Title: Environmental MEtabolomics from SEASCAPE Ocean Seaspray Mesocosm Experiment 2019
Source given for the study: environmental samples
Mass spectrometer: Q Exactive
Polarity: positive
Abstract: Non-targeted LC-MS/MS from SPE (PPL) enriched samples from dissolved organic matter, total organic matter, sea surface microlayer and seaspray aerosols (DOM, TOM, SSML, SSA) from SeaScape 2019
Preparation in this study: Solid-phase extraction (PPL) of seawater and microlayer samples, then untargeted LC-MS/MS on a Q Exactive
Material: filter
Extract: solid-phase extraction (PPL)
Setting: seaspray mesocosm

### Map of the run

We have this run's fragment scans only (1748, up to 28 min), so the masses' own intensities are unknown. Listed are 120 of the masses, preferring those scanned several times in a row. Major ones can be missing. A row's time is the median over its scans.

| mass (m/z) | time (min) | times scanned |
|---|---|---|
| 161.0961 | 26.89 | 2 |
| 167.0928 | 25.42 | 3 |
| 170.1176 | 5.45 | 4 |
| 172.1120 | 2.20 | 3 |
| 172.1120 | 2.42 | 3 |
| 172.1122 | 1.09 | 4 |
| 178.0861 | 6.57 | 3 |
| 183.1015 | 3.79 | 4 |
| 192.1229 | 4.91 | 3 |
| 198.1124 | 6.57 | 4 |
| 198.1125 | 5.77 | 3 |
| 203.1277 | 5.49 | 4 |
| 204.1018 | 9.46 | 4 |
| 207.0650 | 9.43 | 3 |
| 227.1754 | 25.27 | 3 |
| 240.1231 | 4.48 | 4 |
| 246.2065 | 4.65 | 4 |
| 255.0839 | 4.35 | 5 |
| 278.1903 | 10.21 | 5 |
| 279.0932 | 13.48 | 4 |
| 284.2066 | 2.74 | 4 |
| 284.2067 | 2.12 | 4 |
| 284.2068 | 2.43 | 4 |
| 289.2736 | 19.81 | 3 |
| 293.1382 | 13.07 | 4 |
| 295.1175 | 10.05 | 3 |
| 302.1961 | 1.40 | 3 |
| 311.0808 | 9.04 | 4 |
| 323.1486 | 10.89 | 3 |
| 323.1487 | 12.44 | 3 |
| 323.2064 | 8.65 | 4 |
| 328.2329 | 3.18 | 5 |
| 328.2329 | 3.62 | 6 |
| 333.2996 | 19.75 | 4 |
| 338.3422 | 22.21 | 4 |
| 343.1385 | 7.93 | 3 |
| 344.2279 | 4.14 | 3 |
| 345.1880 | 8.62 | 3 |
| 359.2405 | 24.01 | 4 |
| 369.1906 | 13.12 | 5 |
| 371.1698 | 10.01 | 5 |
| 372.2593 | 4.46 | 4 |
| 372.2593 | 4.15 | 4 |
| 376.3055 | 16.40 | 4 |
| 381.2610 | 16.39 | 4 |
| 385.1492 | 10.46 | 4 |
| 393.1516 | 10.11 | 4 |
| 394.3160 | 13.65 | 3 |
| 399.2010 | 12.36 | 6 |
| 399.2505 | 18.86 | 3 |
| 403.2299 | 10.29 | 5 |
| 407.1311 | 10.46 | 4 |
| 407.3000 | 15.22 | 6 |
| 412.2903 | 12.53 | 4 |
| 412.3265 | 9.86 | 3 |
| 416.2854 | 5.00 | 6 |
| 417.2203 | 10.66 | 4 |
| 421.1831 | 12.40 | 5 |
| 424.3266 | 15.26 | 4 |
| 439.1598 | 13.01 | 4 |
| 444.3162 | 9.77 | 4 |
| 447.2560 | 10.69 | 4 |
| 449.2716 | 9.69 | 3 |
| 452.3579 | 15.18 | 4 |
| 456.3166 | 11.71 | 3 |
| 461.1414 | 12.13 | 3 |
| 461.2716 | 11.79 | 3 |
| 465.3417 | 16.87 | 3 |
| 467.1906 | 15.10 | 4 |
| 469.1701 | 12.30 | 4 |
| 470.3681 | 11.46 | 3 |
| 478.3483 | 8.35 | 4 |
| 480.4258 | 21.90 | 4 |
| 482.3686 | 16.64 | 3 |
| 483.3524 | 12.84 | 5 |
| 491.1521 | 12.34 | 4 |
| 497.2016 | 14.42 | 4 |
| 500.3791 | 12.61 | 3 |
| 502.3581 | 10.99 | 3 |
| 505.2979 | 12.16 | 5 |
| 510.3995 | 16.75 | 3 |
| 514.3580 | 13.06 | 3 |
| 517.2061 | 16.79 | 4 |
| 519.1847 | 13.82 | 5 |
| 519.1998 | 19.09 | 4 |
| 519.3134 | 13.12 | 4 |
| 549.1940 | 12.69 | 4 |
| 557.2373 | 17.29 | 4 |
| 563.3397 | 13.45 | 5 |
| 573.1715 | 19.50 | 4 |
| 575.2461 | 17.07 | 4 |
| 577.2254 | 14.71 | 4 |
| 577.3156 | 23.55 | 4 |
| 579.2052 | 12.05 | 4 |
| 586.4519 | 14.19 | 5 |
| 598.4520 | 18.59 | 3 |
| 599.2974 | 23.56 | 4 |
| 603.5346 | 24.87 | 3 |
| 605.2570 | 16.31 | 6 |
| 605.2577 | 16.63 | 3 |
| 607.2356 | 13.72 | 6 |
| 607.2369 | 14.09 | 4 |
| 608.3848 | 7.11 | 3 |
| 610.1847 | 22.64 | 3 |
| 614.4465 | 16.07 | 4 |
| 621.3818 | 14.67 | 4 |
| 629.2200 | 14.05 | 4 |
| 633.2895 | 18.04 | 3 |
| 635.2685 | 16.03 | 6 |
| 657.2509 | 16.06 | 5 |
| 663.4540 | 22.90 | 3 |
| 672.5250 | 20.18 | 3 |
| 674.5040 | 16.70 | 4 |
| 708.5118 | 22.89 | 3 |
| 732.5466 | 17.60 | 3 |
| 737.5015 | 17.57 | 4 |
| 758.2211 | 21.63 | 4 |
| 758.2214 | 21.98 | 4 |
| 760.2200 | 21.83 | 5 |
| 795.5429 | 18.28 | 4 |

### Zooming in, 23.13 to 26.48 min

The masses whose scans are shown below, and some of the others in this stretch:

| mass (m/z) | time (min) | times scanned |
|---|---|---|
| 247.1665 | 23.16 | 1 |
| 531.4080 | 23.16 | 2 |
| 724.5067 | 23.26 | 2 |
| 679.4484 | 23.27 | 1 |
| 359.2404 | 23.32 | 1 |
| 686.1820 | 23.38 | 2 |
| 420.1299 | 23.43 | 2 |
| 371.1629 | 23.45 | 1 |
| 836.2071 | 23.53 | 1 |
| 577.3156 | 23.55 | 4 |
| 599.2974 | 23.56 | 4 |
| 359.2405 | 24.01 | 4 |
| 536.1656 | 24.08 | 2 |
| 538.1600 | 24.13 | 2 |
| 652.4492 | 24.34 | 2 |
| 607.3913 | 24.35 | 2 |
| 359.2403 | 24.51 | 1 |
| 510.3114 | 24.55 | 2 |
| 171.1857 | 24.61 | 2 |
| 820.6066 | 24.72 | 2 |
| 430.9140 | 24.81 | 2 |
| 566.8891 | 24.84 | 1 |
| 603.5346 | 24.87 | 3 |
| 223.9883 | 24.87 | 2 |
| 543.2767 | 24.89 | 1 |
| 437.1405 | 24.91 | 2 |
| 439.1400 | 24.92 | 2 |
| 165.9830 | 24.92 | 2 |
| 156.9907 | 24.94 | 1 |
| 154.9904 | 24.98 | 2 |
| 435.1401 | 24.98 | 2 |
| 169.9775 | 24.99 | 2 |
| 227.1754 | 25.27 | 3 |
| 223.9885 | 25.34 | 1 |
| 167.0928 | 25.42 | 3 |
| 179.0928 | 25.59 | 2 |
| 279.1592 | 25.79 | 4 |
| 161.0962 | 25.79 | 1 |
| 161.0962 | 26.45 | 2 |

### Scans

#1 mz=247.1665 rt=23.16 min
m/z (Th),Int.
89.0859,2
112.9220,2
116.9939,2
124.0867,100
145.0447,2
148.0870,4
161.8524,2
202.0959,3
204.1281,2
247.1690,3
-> Best ion formula, uncertain: C12H19N6+.
Peak formulas, by exact mass: m/z 124.0867 C6H10N3+; m/z 148.0870 C8H10N3+; m/z 247.1690 C12H19N6+ (precursor)

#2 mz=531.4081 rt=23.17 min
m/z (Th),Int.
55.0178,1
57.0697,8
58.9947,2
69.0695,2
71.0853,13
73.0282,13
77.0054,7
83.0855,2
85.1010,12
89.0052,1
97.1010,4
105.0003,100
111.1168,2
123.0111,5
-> Likely CCCCCCCCCCCCOC(=O)CCSCCC(=O)OCCCCCCC(O)CCCCC or a close isomer (C30H58O5S, [M+H]+). Likely class: Carboxylic acids and derivatives.
Peak formulas, by exact mass: m/z 57.0697 C4H9+; m/z 71.0853 C5H11+; m/z 73.0282 C3H5O2+; m/z 77.0054 C2H5OS+; m/z 85.1010 C6H13+; m/z 105.0003 C3H5O2S+; m/z 123.0111 C3H7O3S+

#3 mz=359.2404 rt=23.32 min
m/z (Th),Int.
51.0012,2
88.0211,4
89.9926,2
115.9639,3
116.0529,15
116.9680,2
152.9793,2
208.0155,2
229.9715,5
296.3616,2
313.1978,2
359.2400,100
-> Composition C17H36NaO6+; not identified further. Another ion of the same compound would help confirm this.

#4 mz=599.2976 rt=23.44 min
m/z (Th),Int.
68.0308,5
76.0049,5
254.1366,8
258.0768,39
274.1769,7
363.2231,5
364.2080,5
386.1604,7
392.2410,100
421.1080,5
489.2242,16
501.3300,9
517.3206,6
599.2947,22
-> Best ion formula, uncertain: C27H48N2NaO9S+.
Peak formulas, by exact mass: m/z 254.1366 C11H21NNaO4+; m/z 258.0768 C9H17NNaO4S+; m/z 274.1769 C15H25NNaO2+; m/z 386.1604 C16H29NNaO6S+; m/z 501.3300 C27H46N2NaO5+; m/z 599.2947 C27H48N2NaO9S+ (precursor)

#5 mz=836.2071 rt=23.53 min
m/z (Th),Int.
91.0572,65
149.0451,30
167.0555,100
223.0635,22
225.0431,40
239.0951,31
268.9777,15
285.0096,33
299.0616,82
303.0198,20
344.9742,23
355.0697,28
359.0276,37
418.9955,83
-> Reads as siloxane background ion.

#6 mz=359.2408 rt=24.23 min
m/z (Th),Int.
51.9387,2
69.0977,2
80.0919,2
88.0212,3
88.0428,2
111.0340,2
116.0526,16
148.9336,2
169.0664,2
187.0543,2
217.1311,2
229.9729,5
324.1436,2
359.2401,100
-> Best ion formula, uncertain: C17H36NaO6+. Another ion of the same compound would help confirm this.

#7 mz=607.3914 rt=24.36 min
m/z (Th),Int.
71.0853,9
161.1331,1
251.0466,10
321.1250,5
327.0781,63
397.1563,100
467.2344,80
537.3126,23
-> C38H56O4P+; most likely C38H55O4P as [M+H]+. No structure assigned.
Possible structures for C38H55O4P [M+H]+ (probability): CCC(C)(C)c1ccc(OP(=O)(Oc2ccccc2)Oc2ccc(C(C)(C)CC)cc2C(C)(C)CC)c(C(C)(C)CC)c1 (in silico): 11%; CCC(C)(C)c1ccc(OP(=O)(Oc2ccc(C(C)(C)CC)cc2)Oc2ccc(C(C)(C)CC)cc2C(C)(C)CC)cc1 (in silico): 5%; other: 84%
Peak formulas, by exact mass: m/z 71.0853 C5H11+; m/z 251.0466 C12H12O4P+; m/z 321.1250 C17H22O4P+; m/z 327.0781 C18H16O4P+; m/z 397.1563 C23H26O4P+; m/z 467.2344 C28H36O4P+; m/z 537.3126 C33H46O4P+

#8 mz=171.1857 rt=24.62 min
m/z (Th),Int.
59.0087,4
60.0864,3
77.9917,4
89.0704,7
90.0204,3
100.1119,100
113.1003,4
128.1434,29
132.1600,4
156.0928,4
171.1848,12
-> C10H23N2+; most likely C10H22N2 as [M+H]+. No structure assigned.
Peak formulas, by exact mass: m/z 100.1119 C6H14N+; m/z 128.1434 C8H18N+; m/z 171.1848 C10H23N2+ (precursor)

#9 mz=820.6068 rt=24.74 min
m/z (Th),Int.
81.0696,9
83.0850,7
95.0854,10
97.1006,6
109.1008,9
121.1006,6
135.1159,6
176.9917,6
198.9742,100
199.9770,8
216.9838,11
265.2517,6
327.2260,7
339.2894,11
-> Fragments with one fitting formula: 121.1006 C9H13+, 109.1008 C8H13+, 97.1006 C7H13+, 95.0854 C7H11+, 83.0850 C6H11+, 81.0696 C6H9+.

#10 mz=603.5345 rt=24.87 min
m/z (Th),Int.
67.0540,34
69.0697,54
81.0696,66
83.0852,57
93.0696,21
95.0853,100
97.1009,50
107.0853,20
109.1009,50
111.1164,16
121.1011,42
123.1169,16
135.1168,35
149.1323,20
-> C39H71O4+; most likely C39H72O5 as [M+H-H2O]+. No structure assigned.
Peak formulas, by exact mass: m/z 67.0540 C5H7+; m/z 69.0697 C5H9+; m/z 81.0696 C6H9+; m/z 83.0852 C6H11+; m/z 93.0696 C7H9+; m/z 95.0853 C7H11+; m/z 97.1009 C7H13+; m/z 107.0853 C8H11+; m/z 109.1009 C8H13+; m/z 111.1164 C8H15+; m/z 121.1011 C9H13+; m/z 123.1169 C9H15+; m/z 135.1168 C10H15+; m/z 149.1323 C11H17+

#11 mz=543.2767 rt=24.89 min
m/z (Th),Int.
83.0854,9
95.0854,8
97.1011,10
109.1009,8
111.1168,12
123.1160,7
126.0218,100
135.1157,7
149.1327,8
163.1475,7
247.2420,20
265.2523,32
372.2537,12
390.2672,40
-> C23H47N2O8S2+; most likely C23H46N2O8S2 as [M+H]+. No structure assigned.
Peak formulas, by exact mass: m/z 83.0854 C6H11+; m/z 95.0854 C7H11+; m/z 97.1011 C7H13+; m/z 109.1009 C8H13+; m/z 111.1168 C8H15+; m/z 123.1160 C9H15+; m/z 126.0218 C2H8NO3S+; m/z 135.1157 C10H15+; m/z 149.1327 C11H17+; m/z 163.1475 C12H19+; m/z 247.2420 C18H31+; m/z 265.2523 C18H33O+; m/z 390.2672 C20H40NO4S+

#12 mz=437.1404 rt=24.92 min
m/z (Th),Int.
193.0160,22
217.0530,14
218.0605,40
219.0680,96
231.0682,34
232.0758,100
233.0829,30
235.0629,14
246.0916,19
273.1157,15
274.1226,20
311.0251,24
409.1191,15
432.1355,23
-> Ranked ion formulas (unconfirmed): C28H22ClN2O+, score 0.23.

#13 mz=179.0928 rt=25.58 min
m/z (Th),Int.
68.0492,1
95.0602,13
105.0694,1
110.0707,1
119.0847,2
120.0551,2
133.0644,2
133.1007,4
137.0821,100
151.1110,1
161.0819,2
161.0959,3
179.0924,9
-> Composition C8H11N4O+; not identified further.
Peak formulas, by exact mass: m/z 95.0602 C5H7N2+; m/z 137.0821 C6H9N4+; m/z 179.0924 C8H11N4O+ (precursor)

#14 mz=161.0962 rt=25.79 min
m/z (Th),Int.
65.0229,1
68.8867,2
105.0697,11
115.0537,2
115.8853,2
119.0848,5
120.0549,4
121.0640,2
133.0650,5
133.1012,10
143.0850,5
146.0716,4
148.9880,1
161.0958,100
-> Composition C11H13O+; not identified further. Possibly formed in the source.
Peak formulas, by exact mass: m/z 105.0697 C8H9+; m/z 115.0537 C9H7+; m/z 119.0848 C9H11+; m/z 121.0640 C8H9O+; m/z 133.0650 C9H9O+; m/z 133.1012 C10H13+; m/z 143.0850 C11H11+; m/z 146.0716 C10H10O+•; m/z 161.0958 C11H13O+ (precursor)

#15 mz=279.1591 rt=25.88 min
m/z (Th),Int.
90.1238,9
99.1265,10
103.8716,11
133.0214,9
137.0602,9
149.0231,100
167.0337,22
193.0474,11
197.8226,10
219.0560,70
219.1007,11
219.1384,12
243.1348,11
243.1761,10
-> Composition C16H23O4+; not identified further. Likely class: Benzene and substituted derivatives.
Possible structures for C16H22O4 [M+H]+ (probability): Diisobutyl phthalate, CC(C)COC(=O)c1ccccc1C(=O)OCC(C)C: 22%; Octyl hydrogen phthalate, CCCCCCCCOC(=O)c1ccccc1C(=O)O: 8%; 2-Methyl butyl propyl phthalate, CCCOC(=O)c1ccccc1C(=O)OCC(C)CC: 7%; Dibutyl phthalate, CCCCOC(=O)c1ccccc1C(=O)OCCCC: 6%; MEHP, CCCCC(CC)COC(=O)c1ccccc1C(=O)O: 5%; other: 52%
Peak formulas, by exact mass: m/z 137.0602 C8H9O2+; m/z 149.0231 C8H5O3+; m/z 167.0337 C8H7O4+; m/z 219.1007 C13H15O3+; m/z 219.1384 C14H19O2+

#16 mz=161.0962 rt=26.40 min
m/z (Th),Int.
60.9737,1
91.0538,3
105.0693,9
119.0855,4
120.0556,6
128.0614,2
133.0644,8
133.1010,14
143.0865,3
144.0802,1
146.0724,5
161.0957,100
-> Composition C11H13O+; not identified further. Possibly formed in the source.
Peak formulas, by exact mass: m/z 91.0538 C7H7+; m/z 105.0693 C8H9+; m/z 119.0855 C9H11+; m/z 128.0614 C10H8+•; m/z 133.0644 C9H9O+; m/z 133.1010 C10H13+; m/z 146.0724 C10H10O+•; m/z 161.0957 C11H13O+ (precursor)

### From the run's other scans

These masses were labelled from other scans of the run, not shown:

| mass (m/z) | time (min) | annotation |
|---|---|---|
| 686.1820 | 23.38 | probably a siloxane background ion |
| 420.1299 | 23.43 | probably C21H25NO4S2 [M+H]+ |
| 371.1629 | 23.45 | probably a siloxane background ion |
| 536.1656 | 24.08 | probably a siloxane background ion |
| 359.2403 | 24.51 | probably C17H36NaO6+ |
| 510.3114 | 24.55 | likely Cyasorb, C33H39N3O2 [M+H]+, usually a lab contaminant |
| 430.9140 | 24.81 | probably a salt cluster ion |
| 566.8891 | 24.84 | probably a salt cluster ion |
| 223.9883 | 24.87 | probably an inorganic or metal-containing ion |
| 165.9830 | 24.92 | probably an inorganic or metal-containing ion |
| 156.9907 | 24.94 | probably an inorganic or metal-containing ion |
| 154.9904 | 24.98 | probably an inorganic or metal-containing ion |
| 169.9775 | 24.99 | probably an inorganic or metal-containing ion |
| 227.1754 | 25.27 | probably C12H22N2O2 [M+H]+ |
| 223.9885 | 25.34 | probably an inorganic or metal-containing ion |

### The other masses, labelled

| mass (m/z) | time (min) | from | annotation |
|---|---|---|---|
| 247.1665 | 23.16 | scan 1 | tentatively C12H19N6+ |
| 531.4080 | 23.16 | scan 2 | likely CCCCCCCCCCCCOC(=O)CCSCCC(=O)OCCCCCCC(O)CCCCC or an isomer, C30H58O5S [M+H]+, usually a lab contaminant |
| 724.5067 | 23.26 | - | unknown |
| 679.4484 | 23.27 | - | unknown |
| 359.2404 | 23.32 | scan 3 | probably C17H36NaO6+ |
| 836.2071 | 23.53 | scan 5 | probably a siloxane background ion |
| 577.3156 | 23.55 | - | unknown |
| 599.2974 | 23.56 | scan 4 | tentatively C27H48N2NaO9S+ |
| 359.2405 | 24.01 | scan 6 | tentatively C17H36NaO6+ |
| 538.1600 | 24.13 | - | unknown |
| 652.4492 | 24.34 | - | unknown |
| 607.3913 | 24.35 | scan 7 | probably C38H55O4P [M+H]+ |
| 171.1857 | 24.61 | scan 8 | probably C10H22N2 [M+H]+ |
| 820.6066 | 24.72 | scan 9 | unknown |
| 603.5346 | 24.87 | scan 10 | probably C39H72O5 [M+H-H2O]+ |
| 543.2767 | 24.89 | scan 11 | probably C23H46N2O8S2 [M+H]+ |
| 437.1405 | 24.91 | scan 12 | unknown |
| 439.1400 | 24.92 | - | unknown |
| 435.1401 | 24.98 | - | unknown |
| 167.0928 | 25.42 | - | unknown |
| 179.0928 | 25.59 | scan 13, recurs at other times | C8H11N4O+ (perhaps background, or a peak's tail) |
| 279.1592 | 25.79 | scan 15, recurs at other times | C16H23O4+ (perhaps background, or a peak's tail) |
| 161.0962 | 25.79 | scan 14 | C11H13O+ |
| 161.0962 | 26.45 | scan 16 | C11H13O+ |